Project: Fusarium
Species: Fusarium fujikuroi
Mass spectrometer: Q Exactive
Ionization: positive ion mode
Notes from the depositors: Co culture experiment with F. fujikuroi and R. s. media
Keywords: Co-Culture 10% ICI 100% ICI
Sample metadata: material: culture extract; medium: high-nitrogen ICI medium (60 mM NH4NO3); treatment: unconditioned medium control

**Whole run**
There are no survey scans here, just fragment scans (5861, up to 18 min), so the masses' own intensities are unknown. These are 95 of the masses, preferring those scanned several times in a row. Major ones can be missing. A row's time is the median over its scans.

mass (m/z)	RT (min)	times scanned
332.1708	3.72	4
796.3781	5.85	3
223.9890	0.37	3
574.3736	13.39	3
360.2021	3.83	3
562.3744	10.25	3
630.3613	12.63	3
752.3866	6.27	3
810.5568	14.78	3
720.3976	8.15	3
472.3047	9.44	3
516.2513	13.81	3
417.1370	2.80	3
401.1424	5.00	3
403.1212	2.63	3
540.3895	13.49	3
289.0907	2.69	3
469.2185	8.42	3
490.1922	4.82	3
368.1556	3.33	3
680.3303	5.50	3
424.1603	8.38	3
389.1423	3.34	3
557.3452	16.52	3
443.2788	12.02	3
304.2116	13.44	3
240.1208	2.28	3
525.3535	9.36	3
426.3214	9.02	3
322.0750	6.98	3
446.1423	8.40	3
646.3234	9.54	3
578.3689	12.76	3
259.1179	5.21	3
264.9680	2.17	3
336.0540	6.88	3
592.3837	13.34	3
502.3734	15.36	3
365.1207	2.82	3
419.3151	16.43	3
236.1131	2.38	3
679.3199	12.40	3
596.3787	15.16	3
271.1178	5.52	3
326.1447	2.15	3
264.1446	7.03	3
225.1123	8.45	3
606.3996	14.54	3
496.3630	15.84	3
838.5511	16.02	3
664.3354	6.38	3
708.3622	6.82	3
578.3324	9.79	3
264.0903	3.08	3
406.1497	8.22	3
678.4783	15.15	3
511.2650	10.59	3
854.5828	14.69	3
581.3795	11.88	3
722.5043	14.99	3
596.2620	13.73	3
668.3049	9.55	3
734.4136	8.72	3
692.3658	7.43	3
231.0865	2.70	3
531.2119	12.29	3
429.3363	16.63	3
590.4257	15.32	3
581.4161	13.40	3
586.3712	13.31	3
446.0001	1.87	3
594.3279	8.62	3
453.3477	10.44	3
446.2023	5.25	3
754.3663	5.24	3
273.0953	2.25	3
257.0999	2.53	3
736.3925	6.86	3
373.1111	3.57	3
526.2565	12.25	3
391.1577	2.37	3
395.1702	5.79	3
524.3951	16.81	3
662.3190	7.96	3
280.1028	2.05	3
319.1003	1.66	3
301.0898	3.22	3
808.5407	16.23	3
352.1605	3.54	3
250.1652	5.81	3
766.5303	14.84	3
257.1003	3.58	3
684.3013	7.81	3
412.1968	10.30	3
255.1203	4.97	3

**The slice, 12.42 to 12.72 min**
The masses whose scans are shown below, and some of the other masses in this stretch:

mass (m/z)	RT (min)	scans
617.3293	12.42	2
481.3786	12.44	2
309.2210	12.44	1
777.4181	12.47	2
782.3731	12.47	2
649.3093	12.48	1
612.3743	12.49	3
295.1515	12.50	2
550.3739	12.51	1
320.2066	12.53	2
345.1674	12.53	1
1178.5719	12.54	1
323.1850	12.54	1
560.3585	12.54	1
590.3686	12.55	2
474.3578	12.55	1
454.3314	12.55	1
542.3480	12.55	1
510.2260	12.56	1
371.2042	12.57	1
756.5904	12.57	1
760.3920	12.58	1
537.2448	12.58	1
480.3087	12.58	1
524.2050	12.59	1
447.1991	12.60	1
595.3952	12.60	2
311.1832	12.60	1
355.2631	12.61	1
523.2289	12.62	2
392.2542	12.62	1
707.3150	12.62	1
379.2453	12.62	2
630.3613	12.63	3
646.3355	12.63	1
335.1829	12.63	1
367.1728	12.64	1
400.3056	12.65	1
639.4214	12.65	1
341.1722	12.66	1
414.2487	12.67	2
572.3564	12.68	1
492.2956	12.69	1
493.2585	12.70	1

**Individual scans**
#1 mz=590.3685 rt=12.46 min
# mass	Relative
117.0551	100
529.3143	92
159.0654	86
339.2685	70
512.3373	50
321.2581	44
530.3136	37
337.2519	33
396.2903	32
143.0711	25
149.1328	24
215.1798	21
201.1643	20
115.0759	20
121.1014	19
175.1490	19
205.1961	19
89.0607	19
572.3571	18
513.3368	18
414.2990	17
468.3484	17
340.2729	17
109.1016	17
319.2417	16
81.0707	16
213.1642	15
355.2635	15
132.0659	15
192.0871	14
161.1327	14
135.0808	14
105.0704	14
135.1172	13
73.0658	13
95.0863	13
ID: Likely formula C33H51NO8 ([M+H]+, ion C33H52NO8+).
Fragment ions: m/z 572.3571 C33H50NO7+ (loss of H2O); m/z 530.3136 C30H44NO7+ (loss of C3H8O); m/z 512.3373 C31H46NO5+ (loss of C2H6O3); m/z 468.3484 C30H46NO3+; m/z 396.2903 C26H38NO2+; m/z 355.2635 C24H35O2+; m/z 339.2685 C24H35O+; m/z 337.2519 C24H33O+; m/z 321.2581 C24H33+; m/z 319.2417 C24H31+; m/z 215.1798 C16H23+; m/z 213.1642 C16H21+; m/z 205.1961 C15H25+; m/z 201.1643 C15H21+; m/z 192.0871 C7H14NO5+; m/z 175.1490 C13H19+; m/z 161.1327 C12H17+; m/z 159.0654 C7H11O4+; m/z 149.1328 C11H17+; m/z 135.1172 C10H15+; m/z 135.0808 C9H11O+; m/z 132.0659 C5H10NO3+; m/z 121.1014 C9H13+; m/z 117.0551 C5H9O3+; m/z 115.0759 C6H11O2+; m/z 109.1016 C8H13+; m/z 105.0704 C8H9+; m/z 95.0863 C7H11+; m/z 81.0707 C6H9+; m/z 73.0658 C4H9O+

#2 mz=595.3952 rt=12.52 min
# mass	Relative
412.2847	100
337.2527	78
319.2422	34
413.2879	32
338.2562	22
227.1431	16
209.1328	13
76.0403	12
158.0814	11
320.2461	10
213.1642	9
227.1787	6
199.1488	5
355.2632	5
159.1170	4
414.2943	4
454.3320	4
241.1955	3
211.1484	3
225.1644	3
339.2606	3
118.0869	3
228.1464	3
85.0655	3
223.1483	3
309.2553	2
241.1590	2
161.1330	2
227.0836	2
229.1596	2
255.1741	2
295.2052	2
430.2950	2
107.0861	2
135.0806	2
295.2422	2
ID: Ion formula probably C32H55N2O8+.
Fragment ions: m/z 412.2847 C23H40O6+•; m/z 355.2632 C24H35O2+; m/z 319.2422 C24H31+; m/z 227.1431 C16H19O+; m/z 213.1642 C16H21+; m/z 209.1328 C16H17+; m/z 199.1488 C15H19+; m/z 159.1170 C12H15+; m/z 158.0814 C7H12NO3+; m/z 76.0403 C2H6NO2+

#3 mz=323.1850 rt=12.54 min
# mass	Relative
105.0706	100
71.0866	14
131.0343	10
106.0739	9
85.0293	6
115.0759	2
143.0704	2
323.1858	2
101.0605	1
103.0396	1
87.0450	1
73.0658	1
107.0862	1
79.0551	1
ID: Likely formula C18H26O5 ([M+H]+, ion C18H27O5+).
Fragment ions: m/z 323.1858 precursor; m/z 131.0343 C5H7O4+; m/z 105.0706 C8H9+; m/z 85.0293 C4H5O2+; m/z 71.0866 C5H11+

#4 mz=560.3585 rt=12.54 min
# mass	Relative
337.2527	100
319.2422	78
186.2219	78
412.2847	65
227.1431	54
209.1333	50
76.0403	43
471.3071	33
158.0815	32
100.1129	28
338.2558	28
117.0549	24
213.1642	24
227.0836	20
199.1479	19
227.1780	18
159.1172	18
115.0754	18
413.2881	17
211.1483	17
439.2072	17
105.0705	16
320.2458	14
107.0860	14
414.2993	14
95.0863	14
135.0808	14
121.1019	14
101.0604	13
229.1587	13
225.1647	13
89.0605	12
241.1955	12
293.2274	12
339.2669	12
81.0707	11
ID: Ion formula probably C32H50NO7+.
Fragment ions: m/z 412.2847 C26H38NO3+; m/z 337.2527 C24H33O+; m/z 319.2422 C24H31+; m/z 293.2274 C22H29+; m/z 241.1955 C18H25+; m/z 229.1587 C16H21O+; m/z 227.1431 C16H19O+; m/z 225.1647 C17H21+; m/z 213.1642 C16H21+; m/z 211.1483 C16H19+; m/z 209.1333 C16H17+; m/z 199.1479 C15H19+; m/z 186.2219 C12H28N+; m/z 159.1172 C12H15+; m/z 158.0815 C7H12NO3+; m/z 135.0808 C9H11O+; m/z 121.1019 C9H13+; m/z 117.0549 C5H9O3+; m/z 115.0754 C6H11O2+; m/z 107.0860 C8H11+; m/z 105.0705 C8H9+; m/z 101.0604 C5H9O2+; m/z 100.1129 C6H14N+; m/z 95.0863 C7H11+; m/z 81.0707 C6H9+; m/z 76.0403 C2H6NO2+

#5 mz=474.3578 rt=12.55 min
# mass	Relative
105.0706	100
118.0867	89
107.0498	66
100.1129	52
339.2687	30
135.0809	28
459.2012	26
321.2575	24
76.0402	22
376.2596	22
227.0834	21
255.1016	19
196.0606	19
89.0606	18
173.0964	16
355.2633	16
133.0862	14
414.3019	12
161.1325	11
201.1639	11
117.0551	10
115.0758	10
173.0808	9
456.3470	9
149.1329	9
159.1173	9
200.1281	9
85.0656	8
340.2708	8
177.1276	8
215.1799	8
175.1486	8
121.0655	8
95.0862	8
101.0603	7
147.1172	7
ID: The ion is C29H48NO4+. Class: Steroids and steroid derivatives.
Fragment ions: m/z 456.3470 C29H46NO3+ (loss of H2O); m/z 414.3019 C26H40NO3+ (loss of C3H8O); m/z 355.2633 C24H35O2+; m/z 339.2687 C24H35O+; m/z 255.1016 C16H15O3+; m/z 215.1799 C16H23+; m/z 201.1639 C15H21+; m/z 200.1281 C10H18NO3+; m/z 196.0606 C9H10NO4+; m/z 177.1276 C12H17O+; m/z 175.1486 C13H19+; m/z 173.0964 C12H13O+; m/z 173.0808 C8H13O4+; m/z 161.1325 C12H17+; m/z 159.1173 C12H15+; m/z 149.1329 C11H17+; m/z 147.1172 C11H15+; m/z 135.0809 C9H11O+; m/z 121.0655 C8H9O+; m/z 118.0867 C5H12NO2+; m/z 117.0551 C5H9O3+; m/z 115.0758 C6H11O2+; m/z 107.0498 C7H7O+; m/z 105.0706 C8H9+; m/z 101.0603 C5H9O2+; m/z 100.1129 C6H14N+; m/z 95.0862 C7H11+; m/z 85.0656 C5H9O+; m/z 76.0402 C2H6NO2+

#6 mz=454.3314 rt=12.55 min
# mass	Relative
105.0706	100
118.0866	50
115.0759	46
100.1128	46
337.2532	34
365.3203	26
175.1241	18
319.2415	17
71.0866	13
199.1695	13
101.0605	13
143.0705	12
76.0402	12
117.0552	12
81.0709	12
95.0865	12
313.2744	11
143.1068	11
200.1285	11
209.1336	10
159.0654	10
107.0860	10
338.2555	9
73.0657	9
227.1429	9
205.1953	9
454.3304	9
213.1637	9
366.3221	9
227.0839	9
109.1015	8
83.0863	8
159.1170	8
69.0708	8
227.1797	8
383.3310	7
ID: Ion formula probably C29H44NO3+.
Fragment ions: m/z 454.3304 precursor; m/z 383.3310 C27H43O+ (loss of C2HNO2); m/z 365.3203 C27H41+ (loss of C2H3NO3); m/z 337.2532 C24H33O+; m/z 319.2415 C24H31+; m/z 313.2744 C19H37O3+; m/z 227.1797 C17H23+; m/z 227.1429 C16H19O+; m/z 213.1637 C16H21+; m/z 209.1336 C16H17+; m/z 205.1953 C15H25+; m/z 200.1285 C10H18NO3+; m/z 199.1695 C12H23O2+; m/z 159.1170 C12H15+; m/z 143.1068 C8H15O2+; m/z 118.0866 C5H12NO2+; m/z 117.0552 C5H9O3+; m/z 115.0759 C6H11O2+; m/z 109.1015 C8H13+; m/z 107.0860 C8H11+; m/z 105.0706 C8H9+; m/z 101.0605 C5H9O2+; m/z 100.1128 C6H14N+; m/z 95.0865 C7H11+; m/z 83.0863 C6H11+; m/z 81.0709 C6H9+; m/z 76.0402 C2H6NO2+; m/z 73.0657 C4H9O+; m/z 71.0866 C5H11+; m/z 69.0708 C5H9+

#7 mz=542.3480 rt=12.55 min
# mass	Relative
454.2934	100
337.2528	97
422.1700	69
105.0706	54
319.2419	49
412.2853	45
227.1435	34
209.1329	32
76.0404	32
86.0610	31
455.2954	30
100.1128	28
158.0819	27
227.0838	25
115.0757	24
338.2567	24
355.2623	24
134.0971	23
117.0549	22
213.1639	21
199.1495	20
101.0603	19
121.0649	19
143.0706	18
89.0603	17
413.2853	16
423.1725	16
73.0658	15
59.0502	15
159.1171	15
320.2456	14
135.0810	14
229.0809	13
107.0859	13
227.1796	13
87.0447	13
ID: Ion formula probably C32H48NO6+. Another ion of the same compound would help confirm this.
Fragment ions: m/z 413.2853 C30H37O+; m/z 412.2853 C26H38NO3+; m/z 355.2623 C24H35O2+; m/z 337.2528 C24H33O+; m/z 319.2419 C24H31+; m/z 227.1796 C17H23+; m/z 227.1435 C16H19O+; m/z 213.1639 C16H21+; m/z 209.1329 C16H17+; m/z 199.1495 C15H19+; m/z 159.1171 C12H15+; m/z 158.0819 C7H12NO3+; m/z 135.0810 C9H11O+; m/z 134.0971 C9H12N+; m/z 121.0649 C8H9O+; m/z 117.0549 C5H9O3+; m/z 115.0757 C6H11O2+; m/z 107.0859 C8H11+; m/z 105.0706 C8H9+; m/z 101.0603 C5H9O2+; m/z 100.1128 C6H14N+; m/z 87.0447 C4H7O2+; m/z 86.0610 C4H8NO+; m/z 76.0404 C2H6NO2+; m/z 73.0658 C4H9O+; m/z 59.0502 C3H7O+

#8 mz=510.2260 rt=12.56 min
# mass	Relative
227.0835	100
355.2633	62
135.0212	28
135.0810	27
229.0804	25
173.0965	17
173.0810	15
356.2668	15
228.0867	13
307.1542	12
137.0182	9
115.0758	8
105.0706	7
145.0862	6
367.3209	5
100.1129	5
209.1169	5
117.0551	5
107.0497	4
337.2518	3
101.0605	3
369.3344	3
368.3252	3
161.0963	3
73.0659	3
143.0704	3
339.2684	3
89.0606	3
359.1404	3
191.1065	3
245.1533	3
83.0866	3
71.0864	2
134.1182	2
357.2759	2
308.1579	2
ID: Ion formula probably C26H37ClNO7+.
Fragment ions: m/z 355.2633 C24H35O2+; m/z 307.1542 C17H23O5+; m/z 227.0835 C12H16ClO2+; m/z 209.1169 C12H17O3+; m/z 173.0965 C12H13O+; m/z 173.0810 C8H13O4+; m/z 145.0862 C7H13O3+; m/z 135.0810 C9H11O+; m/z 135.0212 C5H8ClO2+; m/z 117.0551 C5H9O3+; m/z 115.0758 C6H11O2+; m/z 107.0497 C7H7O+; m/z 105.0706 C8H9+

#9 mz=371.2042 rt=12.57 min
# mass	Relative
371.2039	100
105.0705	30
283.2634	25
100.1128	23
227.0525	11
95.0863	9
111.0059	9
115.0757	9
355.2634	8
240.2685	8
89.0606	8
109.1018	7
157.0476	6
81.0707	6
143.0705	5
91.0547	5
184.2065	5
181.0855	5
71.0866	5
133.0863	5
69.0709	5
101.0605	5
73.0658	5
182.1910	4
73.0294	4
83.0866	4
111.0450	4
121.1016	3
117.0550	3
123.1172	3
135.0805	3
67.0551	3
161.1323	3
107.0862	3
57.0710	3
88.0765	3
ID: Low-mass fragments fit 161.1323 C12H17+, 133.0863 C6H13O3+, 123.1172 C9H15+, 121.1016 C9H13+, 117.0550 C5H9O3+, 115.0757 C6H11O2+, 111.0450 C6H7O2+, 109.1018 C8H13+, 107.0862 C8H11+, 105.0705 C8H9+, 101.0605 C5H9O2+, 100.1128 C6H14N+, 95.0863 C7H11+, 91.0547 C7H7+, 89.0606 C4H9O2+, 88.0765 C4H10NO+, 81.0707 C6H9+, 73.0294 C3H5O2+, 67.0551 C5H7+. Formula: undetermined. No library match.

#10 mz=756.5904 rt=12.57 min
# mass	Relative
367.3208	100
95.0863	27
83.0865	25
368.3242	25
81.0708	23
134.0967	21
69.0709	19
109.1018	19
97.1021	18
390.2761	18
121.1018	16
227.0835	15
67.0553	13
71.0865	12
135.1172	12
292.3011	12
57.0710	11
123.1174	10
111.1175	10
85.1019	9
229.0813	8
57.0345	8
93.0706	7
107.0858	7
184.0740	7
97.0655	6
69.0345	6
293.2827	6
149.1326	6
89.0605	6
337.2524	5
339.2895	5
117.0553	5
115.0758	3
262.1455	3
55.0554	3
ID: Likely formula C43H82NO7P ([M+H]+, ion C43H83NO7P+).
Fragment ions: m/z 390.2761 C20H41NO4P+; m/z 367.3208 C23H43O3+; m/z 339.2895 C21H39O3+; m/z 292.3011 C20H38N+; m/z 227.0835 C11H16O3P+; m/z 184.0740 C5H15NO4P+; m/z 149.1326 C11H17+; m/z 135.1172 C10H15+; m/z 134.0967 C9H12N+; m/z 123.1174 C9H15+; m/z 121.1018 C9H13+; m/z 117.0553 C5H9O3+; m/z 111.1175 C8H15+; m/z 109.1018 C8H13+; m/z 107.0858 C8H11+; m/z 97.1021 C7H13+; m/z 97.0655 C6H9O+; m/z 95.0863 C7H11+; m/z 93.0706 C7H9+; m/z 85.1019 C6H13+; m/z 83.0865 C6H11+; m/z 81.0708 C6H9+; m/z 71.0865 C5H11+; m/z 69.0709 C5H9+; m/z 69.0345 C4H5O+; m/z 67.0553 C5H7+; m/z 57.0345 C3H5O+

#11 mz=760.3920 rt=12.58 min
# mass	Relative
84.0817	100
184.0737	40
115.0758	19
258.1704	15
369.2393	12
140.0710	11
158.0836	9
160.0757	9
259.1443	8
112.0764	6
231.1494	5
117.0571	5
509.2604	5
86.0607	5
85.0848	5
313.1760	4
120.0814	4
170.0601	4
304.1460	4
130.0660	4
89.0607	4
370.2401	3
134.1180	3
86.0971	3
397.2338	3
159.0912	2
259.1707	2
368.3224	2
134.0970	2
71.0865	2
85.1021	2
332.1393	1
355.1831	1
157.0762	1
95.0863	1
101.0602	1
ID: Low-mass fragments fit 140.0710 C7H10NO2+, 115.0758 C6H11O2+, 112.0764 C6H10NO+, 84.0817 C5H10N+. Formula: undetermined. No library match.

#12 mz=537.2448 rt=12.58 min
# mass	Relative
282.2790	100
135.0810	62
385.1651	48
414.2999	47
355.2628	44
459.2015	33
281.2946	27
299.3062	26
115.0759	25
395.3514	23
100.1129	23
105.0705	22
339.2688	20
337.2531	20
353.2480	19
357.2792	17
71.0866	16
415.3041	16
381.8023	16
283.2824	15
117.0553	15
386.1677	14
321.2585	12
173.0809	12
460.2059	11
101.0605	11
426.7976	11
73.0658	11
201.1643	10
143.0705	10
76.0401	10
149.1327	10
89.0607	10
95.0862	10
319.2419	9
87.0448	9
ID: Neutral losses: C6H6 to 459.2015. Low-mass fragments fit 149.1327 C11H17+, 135.0810 C9H11O+, 117.0553 C5H9O3+, 115.0759 C6H11O2+, 105.0705 C8H9+, 101.0605 C5H9O2+, 100.1129 C6H14N+, 95.0862 C7H11+, 89.0607 C4H9O2+, 87.0448 C4H7O2+, 76.0401 C2H6NO2+, 73.0658 C4H9O+. Formula: undetermined. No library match.

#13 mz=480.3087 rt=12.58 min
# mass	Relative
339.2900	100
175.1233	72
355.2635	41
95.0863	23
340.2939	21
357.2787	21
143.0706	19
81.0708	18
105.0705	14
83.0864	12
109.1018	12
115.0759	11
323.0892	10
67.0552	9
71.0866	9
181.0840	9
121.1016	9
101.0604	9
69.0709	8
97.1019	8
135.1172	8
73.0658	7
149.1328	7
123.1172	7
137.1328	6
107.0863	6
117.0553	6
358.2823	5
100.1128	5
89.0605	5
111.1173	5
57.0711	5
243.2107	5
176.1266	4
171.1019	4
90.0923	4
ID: Level 3: LPE 18:1 | C23H46NO7P | [M+H]+.
Fragment ions: m/z 355.2635 C17H40O5P+; m/z 339.2900 C21H39O3+; m/z 243.2107 C18H27+; m/z 149.1328 C11H17+; m/z 137.1328 C10H17+; m/z 135.1172 C10H15+; m/z 123.1172 C9H15+; m/z 121.1016 C9H13+; m/z 117.0553 C5H9O3+; m/z 115.0759 C6H11O2+; m/z 111.1173 C8H15+; m/z 109.1018 C8H13+; m/z 107.0863 C8H11+; m/z 105.0705 C8H9+; m/z 101.0604 C5H9O2+; m/z 100.1128 C6H14N+; m/z 97.1019 C7H13+; m/z 95.0863 C7H11+; m/z 89.0605 C4H9O2+; m/z 83.0864 C6H11+; m/z 81.0708 C6H9+; m/z 73.0658 C4H9O+; m/z 71.0866 C5H11+; m/z 69.0709 C5H9+; m/z 67.0552 C5H7+

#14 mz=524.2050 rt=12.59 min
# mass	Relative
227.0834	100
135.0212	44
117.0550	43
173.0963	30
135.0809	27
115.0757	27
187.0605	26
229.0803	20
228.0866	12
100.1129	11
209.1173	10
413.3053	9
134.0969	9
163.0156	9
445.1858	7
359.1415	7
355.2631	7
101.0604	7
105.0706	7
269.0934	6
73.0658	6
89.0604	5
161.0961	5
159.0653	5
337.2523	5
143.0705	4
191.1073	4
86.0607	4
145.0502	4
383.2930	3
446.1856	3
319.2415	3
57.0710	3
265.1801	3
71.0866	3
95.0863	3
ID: Low-mass fragments fit 135.0809 C9H11O+, 134.0969 C9H12N+, 117.0550 C5H9O3+, 115.0757 C6H11O2+, 105.0706 C8H9+, 101.0604 C5H9O2+, 100.1129 C6H14N+, 89.0604 C4H9O2+, 73.0658 C4H9O+. Candidate ion formulas, none certain: C18H35N3NaO13+, score 0.23. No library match.

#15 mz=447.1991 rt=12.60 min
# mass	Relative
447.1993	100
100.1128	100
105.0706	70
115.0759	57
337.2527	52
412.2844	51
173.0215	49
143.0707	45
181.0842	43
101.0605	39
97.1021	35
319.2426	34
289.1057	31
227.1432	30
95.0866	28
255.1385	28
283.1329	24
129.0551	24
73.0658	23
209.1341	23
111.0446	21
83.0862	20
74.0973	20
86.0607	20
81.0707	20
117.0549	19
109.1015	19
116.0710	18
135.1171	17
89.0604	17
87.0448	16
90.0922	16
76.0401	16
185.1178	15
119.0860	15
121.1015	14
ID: Low-mass fragments fit 135.1171 C10H15+, 129.0551 C6H9O3+, 121.1015 C9H13+, 119.0860 C9H11+, 117.0549 C5H9O3+, 116.0710 C5H10NO2+, 115.0759 C6H11O2+, 111.0446 C6H7O2+, 109.1015 C8H13+, 105.0706 C8H9+, 101.0605 C5H9O2+, 100.1128 C6H14N+, 97.1021 C7H13+, 95.0866 C7H11+, 90.0922 C4H12NO+, 89.0604 C4H9O2+, 87.0448 C4H7O2+, 86.0607 C4H8NO+, 83.0862 C6H11+, 81.0707 C6H9+, 76.0401 C2H6NO2+, 74.0973 C4H12N+. Formula: undetermined. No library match.

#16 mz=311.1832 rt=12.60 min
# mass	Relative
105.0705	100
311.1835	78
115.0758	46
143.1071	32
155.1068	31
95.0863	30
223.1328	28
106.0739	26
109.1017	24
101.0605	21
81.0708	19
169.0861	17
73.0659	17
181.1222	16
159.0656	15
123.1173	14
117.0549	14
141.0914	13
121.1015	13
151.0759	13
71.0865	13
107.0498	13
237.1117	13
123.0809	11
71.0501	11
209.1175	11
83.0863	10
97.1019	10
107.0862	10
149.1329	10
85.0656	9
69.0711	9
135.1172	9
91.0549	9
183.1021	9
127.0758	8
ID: Low-mass fragments fit 149.1329 C11H17+, 143.1071 C8H15O2+, 141.0914 C8H13O2+, 135.1172 C10H15+, 127.0758 C7H11O2+, 123.1173 C9H15+, 121.1015 C9H13+, 117.0549 C5H9O3+, 115.0758 C6H11O2+, 109.1017 C8H13+, 107.0862 C8H11+, 107.0498 C7H7O+, 105.0705 C8H9+, 101.0605 C5H9O2+, 97.1019 C7H13+, 95.0863 C7H11+, 91.0549 C7H7+, 85.0656 C5H9O+, 83.0863 C6H11+, 81.0708 C6H9+, 71.0865 C5H11+, 71.0501 C4H7O+. Formula: undetermined. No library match.

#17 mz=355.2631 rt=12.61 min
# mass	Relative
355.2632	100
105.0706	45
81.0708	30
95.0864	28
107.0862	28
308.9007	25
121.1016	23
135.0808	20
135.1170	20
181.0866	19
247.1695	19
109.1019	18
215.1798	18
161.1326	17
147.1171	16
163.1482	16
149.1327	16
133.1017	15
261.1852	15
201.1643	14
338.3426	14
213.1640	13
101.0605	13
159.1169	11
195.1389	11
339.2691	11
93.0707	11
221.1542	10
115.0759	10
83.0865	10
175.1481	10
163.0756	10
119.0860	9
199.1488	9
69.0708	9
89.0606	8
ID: Likely formula C24H38O4 ([M+H-2H2O]+, ion C24H35O2+).
Fragment ions: m/z 355.2632 precursor; m/z 261.1852 C17H25O2+ (loss of C7H10); m/z 247.1695 C16H23O2+; m/z 221.1542 C14H21O2+; m/z 215.1798 C16H23+; m/z 213.1640 C16H21+; m/z 201.1643 C15H21+; m/z 199.1488 C15H19+; m/z 195.1389 C12H19O2+; m/z 175.1481 C13H19+; m/z 163.1482 C12H19+; m/z 163.0756 C10H11O2+; m/z 161.1326 C12H17+; m/z 159.1169 C12H15+; m/z 149.1327 C11H17+; m/z 147.1171 C11H15+; m/z 135.1170 C10H15+; m/z 135.0808 C9H11O+; m/z 133.1017 C10H13+; m/z 121.1016 C9H13+; m/z 119.0860 C9H11+; m/z 115.0759 C6H11O2+; m/z 109.1019 C8H13+; m/z 107.0862 C8H11+; m/z 105.0706 C8H9+; m/z 101.0605 C5H9O2+; m/z 95.0864 C7H11+; m/z 93.0707 C7H9+; m/z 83.0865 C6H11+; m/z 81.0708 C6H9+; m/z 69.0708 C5H9+

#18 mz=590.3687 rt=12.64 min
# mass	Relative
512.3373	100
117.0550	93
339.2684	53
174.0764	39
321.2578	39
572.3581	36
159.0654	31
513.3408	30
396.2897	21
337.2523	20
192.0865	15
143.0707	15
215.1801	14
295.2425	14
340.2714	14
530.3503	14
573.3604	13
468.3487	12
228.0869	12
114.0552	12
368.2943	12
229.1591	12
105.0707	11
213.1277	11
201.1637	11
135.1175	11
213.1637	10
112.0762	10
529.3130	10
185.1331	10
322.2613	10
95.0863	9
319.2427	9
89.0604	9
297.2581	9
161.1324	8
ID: The ion is C33H52NO8+. Class: Steroids and steroid derivatives.
Fragment ions: m/z 572.3581 C33H50NO7+ (loss of H2O); m/z 530.3503 C31H48NO6+ (loss of C2H4O2); m/z 512.3373 C31H46NO5+ (loss of C2H6O3); m/z 468.3487 C30H46NO3+; m/z 396.2897 C26H38NO2+; m/z 368.2943 C25H38NO+; m/z 339.2684 C24H35O+; m/z 337.2523 C24H33O+; m/z 321.2578 C24H33+; m/z 319.2427 C24H31+; m/z 297.2581 C22H33+; m/z 295.2425 C22H31+; m/z 229.1591 C16H21O+; m/z 228.0869 C10H14NO5+; m/z 215.1801 C16H23+; m/z 213.1637 C16H21+; m/z 213.1277 C15H17O+; m/z 201.1637 C15H21+; m/z 192.0865 C7H14NO5+; m/z 185.1331 C14H17+; m/z 174.0764 C7H12NO4+; m/z 161.1324 C12H17+; m/z 159.0654 C7H11O4+; m/z 135.1175 C10H15+; m/z 117.0550 C5H9O3+; m/z 114.0552 C5H8NO2+; m/z 112.0762 C6H10NO+; m/z 105.0707 C8H9+; m/z 95.0863 C7H11+

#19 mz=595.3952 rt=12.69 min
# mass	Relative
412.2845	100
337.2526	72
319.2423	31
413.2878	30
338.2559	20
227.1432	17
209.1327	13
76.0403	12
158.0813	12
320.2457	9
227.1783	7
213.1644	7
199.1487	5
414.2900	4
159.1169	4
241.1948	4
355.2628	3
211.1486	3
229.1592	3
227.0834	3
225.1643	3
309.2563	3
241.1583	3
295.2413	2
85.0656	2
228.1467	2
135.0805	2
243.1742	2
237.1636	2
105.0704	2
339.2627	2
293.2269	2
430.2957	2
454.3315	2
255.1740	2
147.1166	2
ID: Ion formula probably C32H55N2O8+.
Fragment ions: m/z 412.2845 C23H40O6+•; m/z 319.2423 C24H31+; m/z 227.1432 C16H19O+; m/z 213.1644 C16H21+; m/z 209.1327 C16H17+; m/z 199.1487 C15H19+; m/z 159.1169 C12H15+; m/z 158.0813 C7H12NO3+; m/z 76.0403 C2H6NO2+

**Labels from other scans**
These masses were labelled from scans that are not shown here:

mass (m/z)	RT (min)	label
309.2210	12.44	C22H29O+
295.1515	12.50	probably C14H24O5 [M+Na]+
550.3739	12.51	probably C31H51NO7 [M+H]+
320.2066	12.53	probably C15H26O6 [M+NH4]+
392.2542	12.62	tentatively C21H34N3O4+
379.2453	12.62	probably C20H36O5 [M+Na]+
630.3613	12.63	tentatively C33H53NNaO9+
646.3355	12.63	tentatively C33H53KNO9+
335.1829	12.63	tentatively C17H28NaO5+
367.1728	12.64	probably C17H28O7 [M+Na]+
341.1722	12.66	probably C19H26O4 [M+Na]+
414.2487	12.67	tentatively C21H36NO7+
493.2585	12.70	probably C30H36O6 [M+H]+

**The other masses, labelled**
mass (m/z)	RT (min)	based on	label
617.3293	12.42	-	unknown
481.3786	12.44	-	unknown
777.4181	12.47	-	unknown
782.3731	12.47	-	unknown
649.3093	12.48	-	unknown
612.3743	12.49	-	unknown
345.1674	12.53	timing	probably [M+Na]+ of the molecule that gives 323.1850 (C18H26O5)
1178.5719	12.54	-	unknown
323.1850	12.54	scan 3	probably C18H26O5 [M+H]+
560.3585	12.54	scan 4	tentatively C32H50NO7+
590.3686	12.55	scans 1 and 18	probably C33H51NO8 [M+H]+
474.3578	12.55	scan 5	C29H48NO4+
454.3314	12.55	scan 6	tentatively C29H44NO3+
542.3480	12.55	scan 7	tentatively C32H48NO6+
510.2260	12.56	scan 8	tentatively C26H37ClNO7+
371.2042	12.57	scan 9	unknown
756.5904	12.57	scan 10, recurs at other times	probably C43H82NO7P [M+H]+ (perhaps background, or a peak's tail)
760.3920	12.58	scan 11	unknown
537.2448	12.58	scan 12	unknown
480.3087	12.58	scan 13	LPE 18:1, C23H46NO7P [M+H]+
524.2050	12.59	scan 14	unknown
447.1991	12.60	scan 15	unknown
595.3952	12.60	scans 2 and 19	tentatively C32H55N2O8+
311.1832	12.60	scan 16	unknown
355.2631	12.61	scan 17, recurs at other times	probably C24H38O4 [M+H-2H2O]+ (perhaps background, or a peak's tail)
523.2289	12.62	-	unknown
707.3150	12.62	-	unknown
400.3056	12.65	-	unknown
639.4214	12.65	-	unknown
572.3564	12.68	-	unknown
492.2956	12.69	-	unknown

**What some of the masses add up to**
- At 12.54 min, 2 masses probably come from one molecule, C18H26O5: 323.1850 [M+H]+ and 345.1674 [M+Na]+.